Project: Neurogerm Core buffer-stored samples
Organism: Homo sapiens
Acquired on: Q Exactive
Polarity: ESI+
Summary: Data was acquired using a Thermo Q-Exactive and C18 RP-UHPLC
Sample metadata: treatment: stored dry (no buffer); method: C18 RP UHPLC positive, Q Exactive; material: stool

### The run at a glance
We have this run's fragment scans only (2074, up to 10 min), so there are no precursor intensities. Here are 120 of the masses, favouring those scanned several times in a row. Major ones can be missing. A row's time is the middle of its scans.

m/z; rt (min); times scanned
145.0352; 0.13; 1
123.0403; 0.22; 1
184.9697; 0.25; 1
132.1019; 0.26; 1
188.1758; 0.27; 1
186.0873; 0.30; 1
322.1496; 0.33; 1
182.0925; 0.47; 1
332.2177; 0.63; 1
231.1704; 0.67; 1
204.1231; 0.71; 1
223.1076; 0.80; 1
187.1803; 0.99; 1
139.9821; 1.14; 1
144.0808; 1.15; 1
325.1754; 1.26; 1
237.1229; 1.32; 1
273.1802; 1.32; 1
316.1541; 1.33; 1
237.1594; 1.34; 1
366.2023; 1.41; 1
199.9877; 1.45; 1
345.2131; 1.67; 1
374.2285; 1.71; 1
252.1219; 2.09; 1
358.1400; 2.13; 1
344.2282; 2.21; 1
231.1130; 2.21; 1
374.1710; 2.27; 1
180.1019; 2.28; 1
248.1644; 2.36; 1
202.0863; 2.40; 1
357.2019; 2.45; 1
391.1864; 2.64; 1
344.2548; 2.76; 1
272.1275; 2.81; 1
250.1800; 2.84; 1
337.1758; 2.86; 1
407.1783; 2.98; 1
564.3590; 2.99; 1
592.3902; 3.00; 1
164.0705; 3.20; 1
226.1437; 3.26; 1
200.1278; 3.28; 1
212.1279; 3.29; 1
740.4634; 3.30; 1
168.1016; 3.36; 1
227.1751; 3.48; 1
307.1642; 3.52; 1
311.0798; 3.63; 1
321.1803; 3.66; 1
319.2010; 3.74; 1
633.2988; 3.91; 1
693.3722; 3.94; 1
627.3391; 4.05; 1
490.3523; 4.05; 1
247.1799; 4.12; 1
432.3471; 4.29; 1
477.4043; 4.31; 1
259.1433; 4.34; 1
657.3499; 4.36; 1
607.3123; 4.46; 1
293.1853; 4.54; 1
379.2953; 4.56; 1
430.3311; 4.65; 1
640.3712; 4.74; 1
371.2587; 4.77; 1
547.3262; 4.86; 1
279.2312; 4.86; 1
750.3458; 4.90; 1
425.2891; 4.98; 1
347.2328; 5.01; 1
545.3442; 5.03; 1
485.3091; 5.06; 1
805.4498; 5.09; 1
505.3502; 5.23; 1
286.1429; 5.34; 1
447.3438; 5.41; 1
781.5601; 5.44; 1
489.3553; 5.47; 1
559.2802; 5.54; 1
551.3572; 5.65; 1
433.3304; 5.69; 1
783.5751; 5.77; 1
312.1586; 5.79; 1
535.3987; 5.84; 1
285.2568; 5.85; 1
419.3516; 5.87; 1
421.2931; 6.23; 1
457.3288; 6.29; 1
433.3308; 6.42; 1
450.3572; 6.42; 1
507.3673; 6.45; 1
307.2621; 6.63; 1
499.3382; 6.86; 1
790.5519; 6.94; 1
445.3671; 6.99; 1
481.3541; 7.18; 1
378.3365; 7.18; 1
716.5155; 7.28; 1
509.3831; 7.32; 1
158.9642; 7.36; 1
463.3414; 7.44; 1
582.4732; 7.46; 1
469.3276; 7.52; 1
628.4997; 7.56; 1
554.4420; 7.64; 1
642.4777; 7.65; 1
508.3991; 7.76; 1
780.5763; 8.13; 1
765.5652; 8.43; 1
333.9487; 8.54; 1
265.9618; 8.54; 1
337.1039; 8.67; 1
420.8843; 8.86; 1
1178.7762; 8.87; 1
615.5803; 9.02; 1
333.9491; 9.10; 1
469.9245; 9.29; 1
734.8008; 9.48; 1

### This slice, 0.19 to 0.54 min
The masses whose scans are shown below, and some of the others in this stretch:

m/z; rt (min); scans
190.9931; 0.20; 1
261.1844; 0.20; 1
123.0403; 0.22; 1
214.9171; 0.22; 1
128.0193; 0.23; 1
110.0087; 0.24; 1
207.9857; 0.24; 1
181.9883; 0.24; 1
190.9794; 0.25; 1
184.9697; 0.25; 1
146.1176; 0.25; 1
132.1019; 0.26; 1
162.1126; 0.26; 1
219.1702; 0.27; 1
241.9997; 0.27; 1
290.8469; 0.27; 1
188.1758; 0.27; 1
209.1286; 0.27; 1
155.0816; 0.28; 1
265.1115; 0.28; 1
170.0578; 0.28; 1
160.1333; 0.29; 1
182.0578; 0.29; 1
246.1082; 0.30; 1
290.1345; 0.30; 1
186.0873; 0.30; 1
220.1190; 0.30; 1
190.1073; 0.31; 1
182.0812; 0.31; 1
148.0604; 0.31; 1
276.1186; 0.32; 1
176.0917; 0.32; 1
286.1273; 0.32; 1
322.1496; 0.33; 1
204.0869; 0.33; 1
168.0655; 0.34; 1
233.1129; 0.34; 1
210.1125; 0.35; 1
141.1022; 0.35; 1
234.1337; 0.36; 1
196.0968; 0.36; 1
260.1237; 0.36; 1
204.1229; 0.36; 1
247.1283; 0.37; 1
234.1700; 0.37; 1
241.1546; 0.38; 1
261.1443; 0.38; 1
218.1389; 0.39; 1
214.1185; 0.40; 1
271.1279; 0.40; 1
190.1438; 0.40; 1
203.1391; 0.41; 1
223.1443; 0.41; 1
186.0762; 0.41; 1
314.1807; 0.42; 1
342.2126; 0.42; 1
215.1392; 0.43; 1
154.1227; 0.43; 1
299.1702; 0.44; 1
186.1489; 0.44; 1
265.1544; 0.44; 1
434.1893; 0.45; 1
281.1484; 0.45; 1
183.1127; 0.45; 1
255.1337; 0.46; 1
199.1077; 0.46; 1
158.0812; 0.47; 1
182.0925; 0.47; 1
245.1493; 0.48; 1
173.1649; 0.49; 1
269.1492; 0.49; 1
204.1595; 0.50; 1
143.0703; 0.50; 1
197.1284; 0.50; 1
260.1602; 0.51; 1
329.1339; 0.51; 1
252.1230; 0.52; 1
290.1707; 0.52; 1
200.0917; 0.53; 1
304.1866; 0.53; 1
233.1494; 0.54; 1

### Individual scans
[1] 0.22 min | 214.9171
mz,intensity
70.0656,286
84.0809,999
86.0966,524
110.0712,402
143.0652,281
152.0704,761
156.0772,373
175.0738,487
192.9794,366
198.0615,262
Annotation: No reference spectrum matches. No formula scored well.

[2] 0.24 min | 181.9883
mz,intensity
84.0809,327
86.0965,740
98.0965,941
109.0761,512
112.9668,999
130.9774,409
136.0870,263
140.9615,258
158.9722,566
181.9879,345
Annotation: Reads as inorganic or metal-containing ion. Estimated probability 0.80.

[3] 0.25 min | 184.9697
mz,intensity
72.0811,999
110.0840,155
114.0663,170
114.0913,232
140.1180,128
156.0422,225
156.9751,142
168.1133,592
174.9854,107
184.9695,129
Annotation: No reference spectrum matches. No formula scored well. Mass differences fit CO to 156.9751.

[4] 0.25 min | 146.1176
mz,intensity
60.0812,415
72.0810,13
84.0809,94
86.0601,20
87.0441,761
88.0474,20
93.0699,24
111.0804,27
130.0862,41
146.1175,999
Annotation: Ion formula C7H16NO2+; adduct and structure open. Estimated probability 1.00.
Assigned peaks: 60.0812 C3H10N+ (loss of C4H6O2) | 84.0809 C5H10N+ (loss of C2H6O2) | 87.0441 C4H7O2+ (loss of C3H9N) | 130.0862 C6H12NO2+ (loss of CH4) | 146.1175 C7H16NO2+ precursor

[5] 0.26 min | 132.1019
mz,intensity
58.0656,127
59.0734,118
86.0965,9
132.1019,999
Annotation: Ion formula C6H14NO2+; adduct and structure open. Estimated probability 1.00.
Chance of each structure for C6H13NO2 [M+H]+: Alanine betaine, CC(C(=O)[O-])[N+](C)(C)C, p=0.27 | something else, p=0.73
Assigned peaks: 58.0656 C3H8N+ (loss of C3H6O2) | 86.0965 C5H12N+ (loss of CH2O2) | 132.1019 C6H14NO2+ precursor

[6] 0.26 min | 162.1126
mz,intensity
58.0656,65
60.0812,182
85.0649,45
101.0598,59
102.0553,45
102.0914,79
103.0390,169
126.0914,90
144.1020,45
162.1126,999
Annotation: Ion formula C7H16NO3+; adduct and structure open. Estimated probability 1.00.
Assigned peaks: 58.0656 C3H8N+ (loss of C4H8O3) | 60.0812 C3H10N+ (loss of C4H6O3) | 85.0649 C5H9O+ (loss of C2H7NO2) | 101.0598 C5H9O2+ (loss of C2H7NO) | 102.0553 C4H8NO2+ (loss of C3H8O) | 102.0914 C5H12NO+ (loss of C2H4O2) | 103.0390 C4H7O3+ (loss of C3H9N) | 126.0914 C7H12NO+ (loss of 2 H2O) | 144.1020 C7H14NO2+ (loss of H2O) | 162.1126 C7H16NO3+ precursor

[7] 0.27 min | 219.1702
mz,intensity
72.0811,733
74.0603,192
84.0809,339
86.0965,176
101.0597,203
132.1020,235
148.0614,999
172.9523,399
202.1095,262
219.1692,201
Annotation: Tentative composition C10H23N2O3+. Estimated probability 0.63.
Assigned peaks: 72.0811 C4H10N+ (loss of C6H13NO3) | 74.0603 C3H8NO+ (loss of C7H15NO2) | 84.0809 C5H10N+ (loss of C5H13NO3) | 86.0965 C5H12N+ (loss of C5H11NO3) | 101.0597 C5H9O2+ (loss of C5H14N2O) | 132.1020 C6H14NO2+ (loss of C4H9NO) | 219.1692 C10H23N2O3+ precursor

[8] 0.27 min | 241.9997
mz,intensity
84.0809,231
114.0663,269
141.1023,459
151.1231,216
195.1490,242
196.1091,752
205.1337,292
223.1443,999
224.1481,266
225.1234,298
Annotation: Reads as inorganic or metal-containing ion. This scan alone may not settle the call. Estimated probability 0.78.

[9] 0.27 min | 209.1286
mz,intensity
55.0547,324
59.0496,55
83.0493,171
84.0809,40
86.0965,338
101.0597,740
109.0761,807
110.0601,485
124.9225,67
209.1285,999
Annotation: Tentative composition C11H17N2O2+. Estimated probability 0.77.
Assigned peaks: 55.0547 C4H7+ (loss of C7H10N2O2) | 59.0496 C3H7O+ (loss of C8H10N2O) | 83.0493 C5H7O+ (loss of C6H10N2O) | 84.0809 C5H10N+ (loss of C6H7NO2) | 86.0965 C5H12N+ (loss of C6H5NO2) | 101.0597 C5H9O2+ (loss of C6H8N2) | 109.0761 C6H9N2+ (loss of C5H8O2) | 110.0601 C6H8NO+ (loss of C5H9NO) | 209.1285 C11H17N2O2+ precursor

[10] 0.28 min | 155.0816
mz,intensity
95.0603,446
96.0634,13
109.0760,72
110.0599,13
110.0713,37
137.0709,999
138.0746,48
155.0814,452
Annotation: Likely formula C7H10N2O2 ([M+H]+, ion C7H11N2O2+). Estimated probability 0.97.
Assigned peaks: 95.0603 C5H7N2+ (loss of C2H4O2) | 109.0760 C6H9N2+ (loss of CH2O2) | 137.0709 C7H9N2O+ (loss of H2O) | 155.0814 C7H11N2O2+ precursor

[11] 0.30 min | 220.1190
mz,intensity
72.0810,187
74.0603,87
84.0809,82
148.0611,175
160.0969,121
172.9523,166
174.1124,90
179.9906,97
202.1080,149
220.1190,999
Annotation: Ion formula C10H14N5O+; adduct and structure open. This scan alone may not settle the call.

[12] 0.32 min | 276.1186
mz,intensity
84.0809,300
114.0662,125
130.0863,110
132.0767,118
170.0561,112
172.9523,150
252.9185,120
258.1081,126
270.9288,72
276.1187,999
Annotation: Tentative composition C10H18N3O6+. Estimated probability 0.81. Likely class: Carboxylic acids and derivatives.
Assigned peaks: 84.0809 C5H10N+ (loss of C5H8N2O6) | 114.0662 C4H8N3O+ (loss of C6H10O5) | 130.0863 C6H12NO2+ (loss of C4H6N2O4) | 132.0767 C4H10N3O2+ (loss of C6H8O4) | 170.0561 C6H8N3O3+ (loss of C4H10O3) | 258.1081 C10H16N3O5+ (loss of H2O) | 276.1187 C10H18N3O6+ precursor

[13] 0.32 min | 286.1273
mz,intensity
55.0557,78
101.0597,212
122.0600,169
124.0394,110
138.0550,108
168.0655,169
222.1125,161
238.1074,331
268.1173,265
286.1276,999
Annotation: Tentative composition C11H21NNaO6+. Another ion of the same compound would help confirm this.

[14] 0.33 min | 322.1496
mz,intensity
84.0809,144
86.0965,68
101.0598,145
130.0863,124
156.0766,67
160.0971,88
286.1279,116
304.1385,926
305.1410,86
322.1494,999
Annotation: Likely formula C13H23NO8 ([M+H]+, ion C13H24NO8+). Estimated probability 0.77.
Assigned peaks: 84.0809 C5H10N+ | 86.0965 C5H12N+ | 101.0598 C5H9O2+ | 130.0863 C6H12NO2+ (loss of C7H12O6) | 160.0971 C7H14NO3+ (loss of C6H10O5) | 286.1279 C13H20NO6+ (loss of 2 H2O) | 304.1385 C13H22NO7+ (loss of H2O) | 322.1494 C13H24NO8+ precursor

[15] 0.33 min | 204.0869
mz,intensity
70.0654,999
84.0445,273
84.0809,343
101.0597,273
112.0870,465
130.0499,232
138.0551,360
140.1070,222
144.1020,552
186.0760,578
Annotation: Ion formula C8H14NO5+; adduct and structure open. Estimated probability 0.99.
Assigned peaks: 70.0654 C4H8N+ (loss of C4H6O5) | 84.0445 C4H6NO+ (loss of C4H8O4) | 84.0809 C5H10N+ (loss of C3H4O5) | 101.0597 C5H9O2+ (loss of C3H5NO3) | 130.0499 C5H8NO3+ (loss of C3H6O2) | 138.0551 C7H8NO2+ | 186.0760 C8H12NO4+ (loss of H2O)

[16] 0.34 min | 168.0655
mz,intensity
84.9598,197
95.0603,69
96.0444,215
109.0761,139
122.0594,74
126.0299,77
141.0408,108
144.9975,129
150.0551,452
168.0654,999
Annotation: Ion formula C8H10NO3+; adduct and structure open.

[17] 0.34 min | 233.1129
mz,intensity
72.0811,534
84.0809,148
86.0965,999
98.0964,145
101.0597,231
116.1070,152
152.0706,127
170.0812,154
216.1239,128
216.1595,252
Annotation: Likely formula C9H16N2O5 ([M+H]+, ion C9H17N2O5+). Estimated probability 0.98. Likely class: Carboxylic acids and derivatives.
Assigned peaks: 72.0811 C4H10N+ (loss of C5H7NO5) | 84.0809 C5H10N+ (loss of C4H7NO5) | 86.0965 C5H12N+ (loss of C4H5NO5) | 98.0964 C6H12N+ (loss of C3H5NO5) | 101.0597 C5H9O2+ (loss of C4H8N2O3) | 116.1070 C6H14NO+ (loss of C3H3NO4) | 152.0706 C8H10NO2+ | 170.0812 C8H12NO3+ (loss of CH5NO2)

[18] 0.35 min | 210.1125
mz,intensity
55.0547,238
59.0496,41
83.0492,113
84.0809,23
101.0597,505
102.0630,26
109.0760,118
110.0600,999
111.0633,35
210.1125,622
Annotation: Ion formula C11H16NO3+; adduct and structure open. Estimated probability 0.99.
Chance of each structure for C11H15NO3 [M+H]+: 5-(4-methyl-2-oxo-1-pyridinyl)pentanoic acid, Cc1ccn(CCCCC(=O)O)c(=O)c1, p=0.06 | 5-(3-methyl-2-oxo-1-pyridinyl)pentanoic acid, Cc1cccn(CCCCC(=O)O)c1=O, p=0.04 | something else, p=0.90
Assigned peaks: 55.0547 C4H7+ (loss of C7H9NO3) | 59.0496 C3H7O+ (loss of C8H9NO2) | 83.0492 C5H7O+ (loss of C6H9NO2) | 101.0597 C5H9O2+ (loss of C6H7NO) | 110.0600 C6H8NO+ (loss of C5H8O2) | 210.1125 C11H16NO3+ precursor

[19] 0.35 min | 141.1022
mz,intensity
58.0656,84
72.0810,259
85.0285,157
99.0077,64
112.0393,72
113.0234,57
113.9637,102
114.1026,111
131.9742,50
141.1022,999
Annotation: Ion formula C7H13N2O+; adduct and structure open.

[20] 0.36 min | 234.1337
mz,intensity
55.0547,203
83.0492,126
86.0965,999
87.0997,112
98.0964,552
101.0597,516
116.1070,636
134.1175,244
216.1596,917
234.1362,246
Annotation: Likely formula C10H19NO5 ([M+H]+, ion C10H20NO5+). Estimated probability 0.98.
Assigned peaks: 55.0547 C4H7+ (loss of C6H13NO5) | 83.0492 C5H7O+ (loss of C5H13NO4) | 86.0965 C5H12N+ (loss of C5H8O5) | 98.0964 C6H12N+ (loss of C4H8O5) | 101.0597 C5H9O2+ (loss of C5H11NO3) | 116.1070 C6H14NO+ (loss of C4H6O4) | 134.1175 C6H16NO2+ (loss of C4H4O3) | 234.1362 C10H20NO5+ precursor

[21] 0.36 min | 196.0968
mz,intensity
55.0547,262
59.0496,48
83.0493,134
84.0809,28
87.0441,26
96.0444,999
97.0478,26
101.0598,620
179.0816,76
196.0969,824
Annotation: Ion formula C10H14NO3+; adduct and structure open. Estimated probability 0.99.
Chance of each structure for C10H13NO3 [M+H]+: 5-(4-oxo-1-pyridinyl)pentanoic acid, O=C(O)CCCCn1ccc(=O)cc1, p=0.14 | O=C([O-])CCCC[n+]1cccc(O)c1 (in silico), p=0.03 | something else, p=0.83
Assigned peaks: 55.0547 C4H7+ (loss of C6H7NO3) | 59.0496 C3H7O+ (loss of C7H7NO2) | 83.0493 C5H7O+ (loss of C5H7NO2) | 96.0444 C5H6NO+ (loss of C5H8O2) | 101.0598 C5H9O2+ (loss of C5H5NO) | 196.0969 C10H14NO3+ precursor

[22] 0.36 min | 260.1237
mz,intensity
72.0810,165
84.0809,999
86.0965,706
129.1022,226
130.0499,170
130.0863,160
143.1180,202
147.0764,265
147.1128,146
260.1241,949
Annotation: Likely formula C10H17N3O5 ([M+H]+, ion C10H18N3O5+). Estimated probability 0.91.
Assigned peaks: 72.0810 C4H10N+ (loss of C6H8N2O5) | 84.0809 C5H10N+ (loss of C5H8N2O5) | 86.0965 C5H12N+ (loss of C5H6N2O5) | 129.1022 C6H13N2O+ (loss of C4H5NO4) | 130.0499 C5H8NO3+ (loss of C5H10N2O2) | 130.0863 C6H12NO2+ (loss of C4H6N2O3) | 143.1180 C7H15N2O+ (loss of C3H3NO4) | 147.0764 C5H11N2O3+ (loss of C5H7NO2) | 147.1128 C6H15N2O2+ (loss of C4H3NO3) | 260.1241 C10H18N3O5+ precursor

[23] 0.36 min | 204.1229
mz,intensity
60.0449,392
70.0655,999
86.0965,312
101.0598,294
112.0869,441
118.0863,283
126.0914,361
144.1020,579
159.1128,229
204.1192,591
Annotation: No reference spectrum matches. No formula scored well. Mass differences fit C2H4O2 to 144.1020. By mass alone: 159.1128 C7H15N2O2+, 144.1020 C7H14NO2+, 126.0914 C7H12NO+, 118.0863 C5H12NO2+, 112.0869 C5H10N3+, 101.0598 C5H9O2+, 86.0965 C5H12N+, 70.0655 C4H8N+, 60.0449 C2H6NO+. Possible markers: 86.0965 (leucine or isoleucine immonium), 70.0655 (proline immonium).

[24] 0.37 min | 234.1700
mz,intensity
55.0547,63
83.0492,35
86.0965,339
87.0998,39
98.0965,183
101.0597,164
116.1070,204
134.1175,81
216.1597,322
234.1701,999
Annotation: Likely formula C11H23NO4 ([M+H]+, ion C11H24NO4+). Estimated probability 0.96.
Chance of each structure for C11H23NO4 [M+H]+: CC(O)CN(CCCCC(=O)O)CC(C)O (in silico), p=0.11 | something else, p=0.89
Assigned peaks: 55.0547 C4H7+ (loss of C7H17NO4) | 83.0492 C5H7O+ | 86.0965 C5H12N+ (loss of C6H12O4) | 98.0965 C6H12N+ (loss of C5H12O4) | 101.0597 C5H9O2+ (loss of C6H15NO2) | 116.1070 C6H14NO+ (loss of C5H10O3) | 134.1175 C6H16NO2+ (loss of C5H8O2) | 216.1597 C11H22NO3+ (loss of H2O) | 234.1701 C11H24NO4+ precursor

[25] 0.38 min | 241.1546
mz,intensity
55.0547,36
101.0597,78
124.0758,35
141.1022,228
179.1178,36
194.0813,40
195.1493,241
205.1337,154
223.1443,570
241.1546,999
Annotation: Ion formula C12H21N2O3+; adduct and structure open. Estimated probability 0.99.
Chance of each structure for C12H20N2O3 [M+H]+: O=C(O)CCCCN1CCCC2C(=O)NCC21, p=0.18 | something else, p=0.82
Assigned peaks: 55.0547 C4H7+ (loss of C8H14N2O3) | 101.0597 C5H9O2+ (loss of C7H12N2O) | 124.0758 C7H10NO+ (loss of C5H11NO2) | 141.1022 C7H13N2O+ (loss of C5H8O2) | 179.1178 C10H15N2O+ (loss of C2H6O2) | 195.1493 C11H19N2O+ (loss of CH2O2) | 205.1337 C12H17N2O+ (loss of 2 H2O) | 223.1443 C12H19N2O2+ (loss of H2O) | 241.1546 C12H21N2O3+ precursor

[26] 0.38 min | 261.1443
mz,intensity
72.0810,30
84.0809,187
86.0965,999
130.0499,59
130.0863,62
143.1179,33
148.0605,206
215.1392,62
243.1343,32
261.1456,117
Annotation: Level 2: Leu-Glu | C11H20N2O5 | [M+H]+ | CC(C)CC(N)C(=O)NC(CCC(=O)O)C(=O)O Stereochemistry is not determined.
Assigned peaks: 72.0810 C4H10N+ (loss of C7H11NO5) | 84.0809 C5H10N+ (loss of C6H11NO5) | 86.0965 C5H12N+ (loss of C6H9NO5) | 130.0499 C5H8NO3+ (loss of C6H13NO2) | 130.0863 C6H12NO2+ (loss of C5H9NO3) | 143.1179 C7H15N2O+ (loss of C4H6O4) | 148.0605 C5H10NO4+ (loss of C6H11NO) | 215.1392 C10H19N2O3+ (loss of CH2O2) | 243.1343 C11H19N2O4+ (loss of H2O) | 261.1456 C11H21N2O5+ precursor

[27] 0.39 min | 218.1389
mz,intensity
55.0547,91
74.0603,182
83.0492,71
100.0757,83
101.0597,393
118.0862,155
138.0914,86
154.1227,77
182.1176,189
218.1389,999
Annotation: Ion formula C10H20NO4+; adduct and structure open. Estimated probability 1.00.
Assigned peaks: 55.0547 C4H7+ (loss of C6H13NO4) | 74.0603 C3H8NO+ (loss of C7H12O3) | 83.0492 C5H7O+ (loss of C5H13NO3) | 100.0757 C5H10NO+ (loss of C5H10O3) | 101.0597 C5H9O2+ (loss of C5H11NO2) | 118.0862 C5H12NO2+ (loss of C5H8O2) | 138.0914 C8H12NO+ | 154.1227 C9H16NO+ (loss of CH2O2 + H2O) | 182.1176 C10H16NO2+ (loss of 2 H2O) | 218.1389 C10H20NO4+ precursor

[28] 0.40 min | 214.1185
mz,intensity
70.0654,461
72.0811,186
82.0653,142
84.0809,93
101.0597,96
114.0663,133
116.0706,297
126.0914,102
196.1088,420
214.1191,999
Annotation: Likely formula C9H15N3O3 ([M+H]+, ion C9H16N3O3+). Estimated probability 0.88.
Chance of each structure for C9H15N3O3 [M+H]+: CC(C)C(NC(=O)C=CC(=N)N)C(=O)O (in silico), p=0.10 | something else, p=0.90
Assigned peaks: 70.0654 C4H8N+ (loss of C5H8N2O3) | 72.0811 C4H10N+ (loss of C5H6N2O3) | 82.0653 C5H8N+ (loss of C4H8N2O3) | 84.0809 C5H10N+ (loss of C4H6N2O3) | 101.0597 C5H9O2+ (loss of C4H7N3O) | 114.0663 C4H8N3O+ (loss of C5H8O2) | 116.0706 C5H10NO2+ (loss of C4H6N2O) | 126.0914 C7H12NO+ (loss of C2H4N2O2) | 196.1088 C9H14N3O2+ (loss of H2O) | 214.1191 C9H16N3O3+ precursor

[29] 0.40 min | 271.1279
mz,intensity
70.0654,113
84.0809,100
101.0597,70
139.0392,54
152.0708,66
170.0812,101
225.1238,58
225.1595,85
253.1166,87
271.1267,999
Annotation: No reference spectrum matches. Tentative formulas, best first: C12H19N2O5+, score 0.89. Top candidate: [M+H]+ of C12H18N2O5. If C12H19N2O5+: assigned product ions: 225.1238 C11H17N2O3+, 170.0812 C8H12NO3+, 152.0708 C8H10NO2+, 139.0392 C7H7O3+, 101.0597 C5H9O2+, 84.0809 C5H10N+, 70.0654 C4H8N+. Mass differences fit H2O to 253.1166, CH2O2 to 225.1238.

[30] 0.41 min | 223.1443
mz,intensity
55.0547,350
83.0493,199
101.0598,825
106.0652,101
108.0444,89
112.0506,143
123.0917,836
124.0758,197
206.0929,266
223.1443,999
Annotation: Ion formula C12H19N2O2+; adduct and structure open. Estimated probability 0.96.
Assigned peaks: 55.0547 C4H7+ (loss of C8H12N2O2) | 83.0493 C5H7O+ (loss of C7H12N2O) | 101.0598 C5H9O2+ (loss of C7H10N2) | 106.0652 C7H8N+ (loss of C5H11NO2) | 108.0444 C6H6NO+ (loss of C6H13NO) | 123.0917 C7H11N2+ (loss of C5H8O2) | 124.0758 C7H10NO+ (loss of C5H9NO) | 223.1443 C12H19N2O2+ precursor

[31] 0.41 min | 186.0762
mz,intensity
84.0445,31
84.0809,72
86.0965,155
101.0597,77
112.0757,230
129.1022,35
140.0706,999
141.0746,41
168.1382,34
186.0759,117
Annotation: Ion formula C8H12NO4+; adduct and structure open. Estimated probability 1.00.
Assigned peaks: 84.0809 C5H10N+ (loss of C3H2O4) | 86.0965 C5H12N+ (loss of C3O4) | 101.0597 C5H9O2+ (loss of C3H3NO2) | 112.0757 C6H10NO+ (loss of C2H2O3) | 140.0706 C7H10NO2+ (loss of CH2O2) | 186.0759 C8H12NO4+ precursor

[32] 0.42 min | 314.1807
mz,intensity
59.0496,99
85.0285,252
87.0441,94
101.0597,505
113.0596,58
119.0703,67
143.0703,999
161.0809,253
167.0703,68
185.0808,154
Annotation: Likely formula C12H24O8 ([M+NH4]+, ion C12H28NO8+). Estimated probability 0.81.
Assigned peaks: 59.0496 C3H7O+ | 85.0285 C4H5O2+ | 87.0441 C4H7O2+ | 101.0597 C5H9O2+ | 113.0596 C6H9O2+ | 119.0703 C5H11O3+ (loss of C7H17NO5) | 143.0703 C7H11O3+ | 161.0809 C7H13O4+ | 167.0703 C9H11O3+ | 185.0808 C9H13O4+

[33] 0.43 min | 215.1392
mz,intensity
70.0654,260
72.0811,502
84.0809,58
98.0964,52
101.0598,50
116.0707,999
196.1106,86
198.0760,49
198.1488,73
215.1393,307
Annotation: C10H18N2O3, [M+H]+: Valylproline or an isomer (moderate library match). CC(C)C(N)C(=O)N1CCCC1C(=O)O.
Assigned peaks: 70.0654 C4H8N+ (loss of C6H11NO3) | 72.0811 C4H10N+ (loss of C6H9NO3) | 84.0809 C5H10N+ (loss of C5H9NO3) | 116.0707 C5H10NO2+ (loss of C5H9NO) | 215.1393 C10H19N2O3+ precursor

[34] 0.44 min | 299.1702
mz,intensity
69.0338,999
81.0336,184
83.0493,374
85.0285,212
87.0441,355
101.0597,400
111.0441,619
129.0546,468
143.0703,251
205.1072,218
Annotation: Tentative composition C12H27O8+. Estimated probability 0.78.
Assigned peaks: 69.0338 C4H5O+ | 81.0336 C5H5O+ | 83.0493 C5H7O+ | 85.0285 C4H5O2+ | 87.0441 C4H7O2+ | 101.0597 C5H9O2+ | 111.0441 C6H7O2+ | 129.0546 C6H9O3+ | 143.0703 C7H11O3+ | 205.1072 C9H17O5+

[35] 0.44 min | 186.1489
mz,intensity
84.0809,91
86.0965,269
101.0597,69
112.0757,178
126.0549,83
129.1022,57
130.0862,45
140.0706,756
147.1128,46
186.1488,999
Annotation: Likely formula C10H19NO2 ([M+H]+, ion C10H20NO2+).

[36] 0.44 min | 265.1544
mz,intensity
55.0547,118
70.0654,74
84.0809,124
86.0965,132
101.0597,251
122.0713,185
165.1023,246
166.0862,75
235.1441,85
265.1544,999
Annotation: Tentative composition C14H21N2O3+. Estimated probability 0.73.
Assigned peaks: 55.0547 C4H7+ | 70.0654 C4H8N+ (loss of C10H13NO3) | 84.0809 C5H10N+ (loss of C9H11NO3) | 86.0965 C5H12N+ (loss of C9H9NO3) | 101.0597 C5H9O2+ (loss of C9H12N2O) | 165.1023 C9H13N2O+ (loss of C5H8O2) | 166.0862 C9H12NO2+ (loss of C5H9NO) | 235.1441 C13H19N2O2+ (loss of CH2O) | 265.1544 C14H21N2O3+ precursor

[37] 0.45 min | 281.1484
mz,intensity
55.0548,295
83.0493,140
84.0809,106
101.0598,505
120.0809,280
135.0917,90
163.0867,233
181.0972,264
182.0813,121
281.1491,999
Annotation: Level 4: C14H20N2O4 | [M+H]+.
Assigned peaks: 55.0548 C4H7+ | 83.0493 C5H7O+ (loss of C9H14N2O3) | 84.0809 C5H10N+ (loss of C9H11NO4) | 101.0598 C5H9O2+ (loss of C9H12N2O2) | 120.0809 C8H10N+ (loss of C6H11NO4) | 135.0917 C8H11N2+ (loss of C6H10O4) | 163.0867 C9H11N2O+ (loss of C5H10O3) | 181.0972 C9H13N2O2+ (loss of C5H8O2) | 182.0813 C9H12NO3+ (loss of C5H9NO) | 281.1491 C14H21N2O4+ precursor

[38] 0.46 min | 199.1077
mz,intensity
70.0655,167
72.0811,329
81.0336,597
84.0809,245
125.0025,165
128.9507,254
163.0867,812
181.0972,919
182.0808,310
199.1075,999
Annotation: Likely formula C9H14N2O3 ([M+H]+, ion C9H15N2O3+). Estimated probability 0.85.
Chance of each structure for C9H14N2O3 [M+H]+: 2-Methyl-3-(2',3',4'-trihydroxybutyl)pyrazine, Cc1nccnc1CC(O)C(O)CO, p=0.08 | 4-(6-methylpyrazin-2-yl)butane-1,2,3-triol, Cc1cncc(CC(O)C(O)CO)n1, p=0.04 | something else, p=0.88
Assigned peaks: 70.0655 C4H8N+ (loss of C5H7NO3) | 72.0811 C4H10N+ (loss of C5H5NO3) | 81.0336 C5H5O+ (loss of C4H10N2O2) | 84.0809 C5H10N+ (loss of C4H5NO3) | 163.0867 C9H11N2O+ (loss of 2 H2O) | 181.0972 C9H13N2O2+ (loss of H2O) | 182.0808 C9H12NO3+ (loss of NH3) | 199.1075 C9H15N2O3+ precursor

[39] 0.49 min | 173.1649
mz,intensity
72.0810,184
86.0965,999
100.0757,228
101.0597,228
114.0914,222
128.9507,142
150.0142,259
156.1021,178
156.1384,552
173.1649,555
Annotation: Likely formula C9H20N2O ([M+H]+, ion C9H21N2O+). Estimated probability 0.91.
Assigned peaks: 72.0810 C4H10N+ (loss of C5H11NO) | 86.0965 C5H12N+ (loss of C4H9NO) | 100.0757 C5H10NO+ (loss of C4H11N) | 114.0914 C6H12NO+ (loss of C3H9N) | 156.1384 C9H18NO+ (loss of NH3) | 173.1649 C9H21N2O+ precursor

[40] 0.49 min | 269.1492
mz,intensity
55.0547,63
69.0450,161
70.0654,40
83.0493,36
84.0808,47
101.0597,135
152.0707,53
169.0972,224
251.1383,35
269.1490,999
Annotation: Tentative composition C13H21N2O4+. This scan alone may not settle the call. Estimated probability 0.79.
Assigned peaks: 55.0547 C4H7+ | 69.0450 C3H5N2+ | 70.0654 C4H8N+ (loss of C9H13NO4) | 83.0493 C5H7O+ (loss of C8H14N2O3) | 84.0808 C5H10N+ (loss of C8H11NO4) | 101.0597 C5H9O2+ (loss of C8H12N2O2) | 152.0707 C8H10NO2+ (loss of C5H11NO2) | 169.0972 C8H13N2O2+ (loss of C5H8O2) | 251.1383 C13H19N2O3+ (loss of H2O) | 269.1490 C13H21N2O4+ precursor

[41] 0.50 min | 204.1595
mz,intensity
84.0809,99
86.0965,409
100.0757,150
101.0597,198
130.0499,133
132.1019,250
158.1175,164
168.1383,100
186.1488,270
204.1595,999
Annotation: Likely formula C10H21NO3 ([M+H]+, ion C10H22NO3+). Estimated probability 0.91.
Assigned peaks: 84.0809 C5H10N+ (loss of C5H12O3) | 86.0965 C5H12N+ (loss of C5H10O3) | 100.0757 C5H10NO+ (loss of C5H12O2) | 101.0597 C5H9O2+ (loss of C5H13NO) | 132.1019 C6H14NO2+ (loss of C4H8O) | 158.1175 C8H16NO2+ (loss of C2H6O) | 168.1383 C10H18NO+ (loss of 2 H2O) | 186.1488 C10H20NO2+ (loss of H2O) | 204.1595 C10H22NO3+ precursor

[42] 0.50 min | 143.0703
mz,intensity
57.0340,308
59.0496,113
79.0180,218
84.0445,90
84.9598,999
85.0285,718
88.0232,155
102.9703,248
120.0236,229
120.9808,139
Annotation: Ion formula C7H11O3+; adduct and structure open. This scan alone may not settle the call. Much of the strong signal is not assigned to this ion.

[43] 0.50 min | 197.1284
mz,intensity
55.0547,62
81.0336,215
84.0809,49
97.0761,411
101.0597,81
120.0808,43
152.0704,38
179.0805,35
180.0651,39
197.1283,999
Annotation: Tentative composition C10H17N2O2+. Estimated probability 0.59.
Assigned peaks: 55.0547 C4H7+ (loss of C6H10N2O2) | 81.0336 C5H5O+ (loss of C5H12N2O) | 84.0809 C5H10N+ (loss of C5H7NO2) | 97.0761 C5H9N2+ (loss of C5H8O2) | 101.0597 C5H9O2+ (loss of C5H8N2) | 120.0808 C8H10N+ (loss of C2H7NO2) | 152.0704 C8H10NO2+ (loss of C2H7N) | 197.1283 C10H17N2O2+ precursor

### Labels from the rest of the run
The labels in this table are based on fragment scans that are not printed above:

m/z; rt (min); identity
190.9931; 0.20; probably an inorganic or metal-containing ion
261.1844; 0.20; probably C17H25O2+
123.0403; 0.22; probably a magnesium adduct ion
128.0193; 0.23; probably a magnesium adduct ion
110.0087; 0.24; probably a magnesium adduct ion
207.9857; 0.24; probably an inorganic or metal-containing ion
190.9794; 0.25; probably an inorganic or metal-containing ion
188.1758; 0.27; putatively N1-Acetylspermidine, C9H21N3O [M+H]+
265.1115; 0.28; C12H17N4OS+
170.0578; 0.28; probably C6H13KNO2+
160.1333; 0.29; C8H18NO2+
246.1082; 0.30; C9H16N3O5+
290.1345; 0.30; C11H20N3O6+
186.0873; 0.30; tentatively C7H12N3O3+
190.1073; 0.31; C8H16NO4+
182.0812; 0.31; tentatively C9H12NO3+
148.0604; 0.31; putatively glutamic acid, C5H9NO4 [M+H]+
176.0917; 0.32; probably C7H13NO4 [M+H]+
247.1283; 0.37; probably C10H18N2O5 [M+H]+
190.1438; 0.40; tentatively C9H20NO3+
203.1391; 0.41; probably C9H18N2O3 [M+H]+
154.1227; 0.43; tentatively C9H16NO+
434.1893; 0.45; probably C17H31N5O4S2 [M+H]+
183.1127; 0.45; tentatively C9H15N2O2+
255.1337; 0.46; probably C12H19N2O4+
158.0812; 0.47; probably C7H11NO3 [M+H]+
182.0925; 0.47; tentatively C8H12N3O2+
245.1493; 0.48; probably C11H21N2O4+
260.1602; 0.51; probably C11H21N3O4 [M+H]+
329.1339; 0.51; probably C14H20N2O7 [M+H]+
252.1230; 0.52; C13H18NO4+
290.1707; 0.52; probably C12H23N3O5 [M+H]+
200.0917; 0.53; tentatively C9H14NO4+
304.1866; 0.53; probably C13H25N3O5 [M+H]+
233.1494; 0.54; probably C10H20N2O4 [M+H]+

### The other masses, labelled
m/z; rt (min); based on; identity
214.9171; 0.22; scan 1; unassigned
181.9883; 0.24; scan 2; probably an inorganic or metal-containing ion
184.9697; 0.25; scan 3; unassigned
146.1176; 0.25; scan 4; C7H16NO2+
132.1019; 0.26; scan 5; C6H14NO2+
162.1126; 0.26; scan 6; C7H16NO3+
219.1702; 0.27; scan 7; tentatively C10H23N2O3+
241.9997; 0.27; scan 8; probably an inorganic or metal-containing ion
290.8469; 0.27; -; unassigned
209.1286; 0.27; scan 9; tentatively C11H17N2O2+
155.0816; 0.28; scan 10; probably C7H10N2O2 [M+H]+
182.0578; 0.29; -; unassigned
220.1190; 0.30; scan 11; probably C10H14N5O+
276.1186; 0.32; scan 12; tentatively C10H18N3O6+
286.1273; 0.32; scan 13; tentatively C11H21NNaO6+
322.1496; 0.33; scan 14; probably C13H23NO8 [M+H]+
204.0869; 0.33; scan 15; C8H14NO5+
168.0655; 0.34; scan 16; probably C8H10NO3+
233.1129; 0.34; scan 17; probably C9H16N2O5 [M+H]+
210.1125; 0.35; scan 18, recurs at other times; C11H16NO3+ (perhaps background, or a peak's tail)
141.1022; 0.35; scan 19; probably C7H13N2O+
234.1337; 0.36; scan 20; probably C10H19NO5 [M+H]+
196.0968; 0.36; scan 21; C10H14NO3+
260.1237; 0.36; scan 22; probably C10H17N3O5 [M+H]+
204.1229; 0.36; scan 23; unassigned
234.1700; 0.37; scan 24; probably C11H23NO4 [M+H]+
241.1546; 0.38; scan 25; C12H21N2O3+
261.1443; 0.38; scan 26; putatively Leu-Glu or an isomer, C11H20N2O5 [M+H]+
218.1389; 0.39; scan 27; C10H20NO4+
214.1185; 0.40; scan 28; probably C9H15N3O3 [M+H]+
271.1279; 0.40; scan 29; unassigned
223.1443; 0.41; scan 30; C12H19N2O2+
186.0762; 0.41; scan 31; C8H12NO4+
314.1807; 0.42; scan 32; probably C12H24O8 [M+NH4]+
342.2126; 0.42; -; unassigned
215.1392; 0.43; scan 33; tentatively Valylproline or an isomer, C10H18N2O3 [M+H]+
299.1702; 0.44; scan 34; tentatively C12H27O8+
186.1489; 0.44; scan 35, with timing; probably [M+H-H2O]+ of the molecule that gives 204.1595 (C10H21NO3)
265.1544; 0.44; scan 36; tentatively C14H21N2O3+
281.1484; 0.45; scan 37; probably C14H20N2O4 [M+H]+
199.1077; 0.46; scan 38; probably C9H14N2O3 [M+H]+
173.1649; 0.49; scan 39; probably C9H20N2O [M+H]+
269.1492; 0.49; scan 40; tentatively C13H21N2O4+
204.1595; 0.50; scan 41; probably C10H21NO3 [M+H]+
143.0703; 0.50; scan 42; probably C7H11O3+ (the spectrum may be mixed)
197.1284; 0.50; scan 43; tentatively C10H17N2O2+

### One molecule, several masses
- At 0.50 min, 2 masses probably come from one molecule, C10H21NO3: 204.1595 [M+H]+ and 186.1489 [M+H-H2O]+.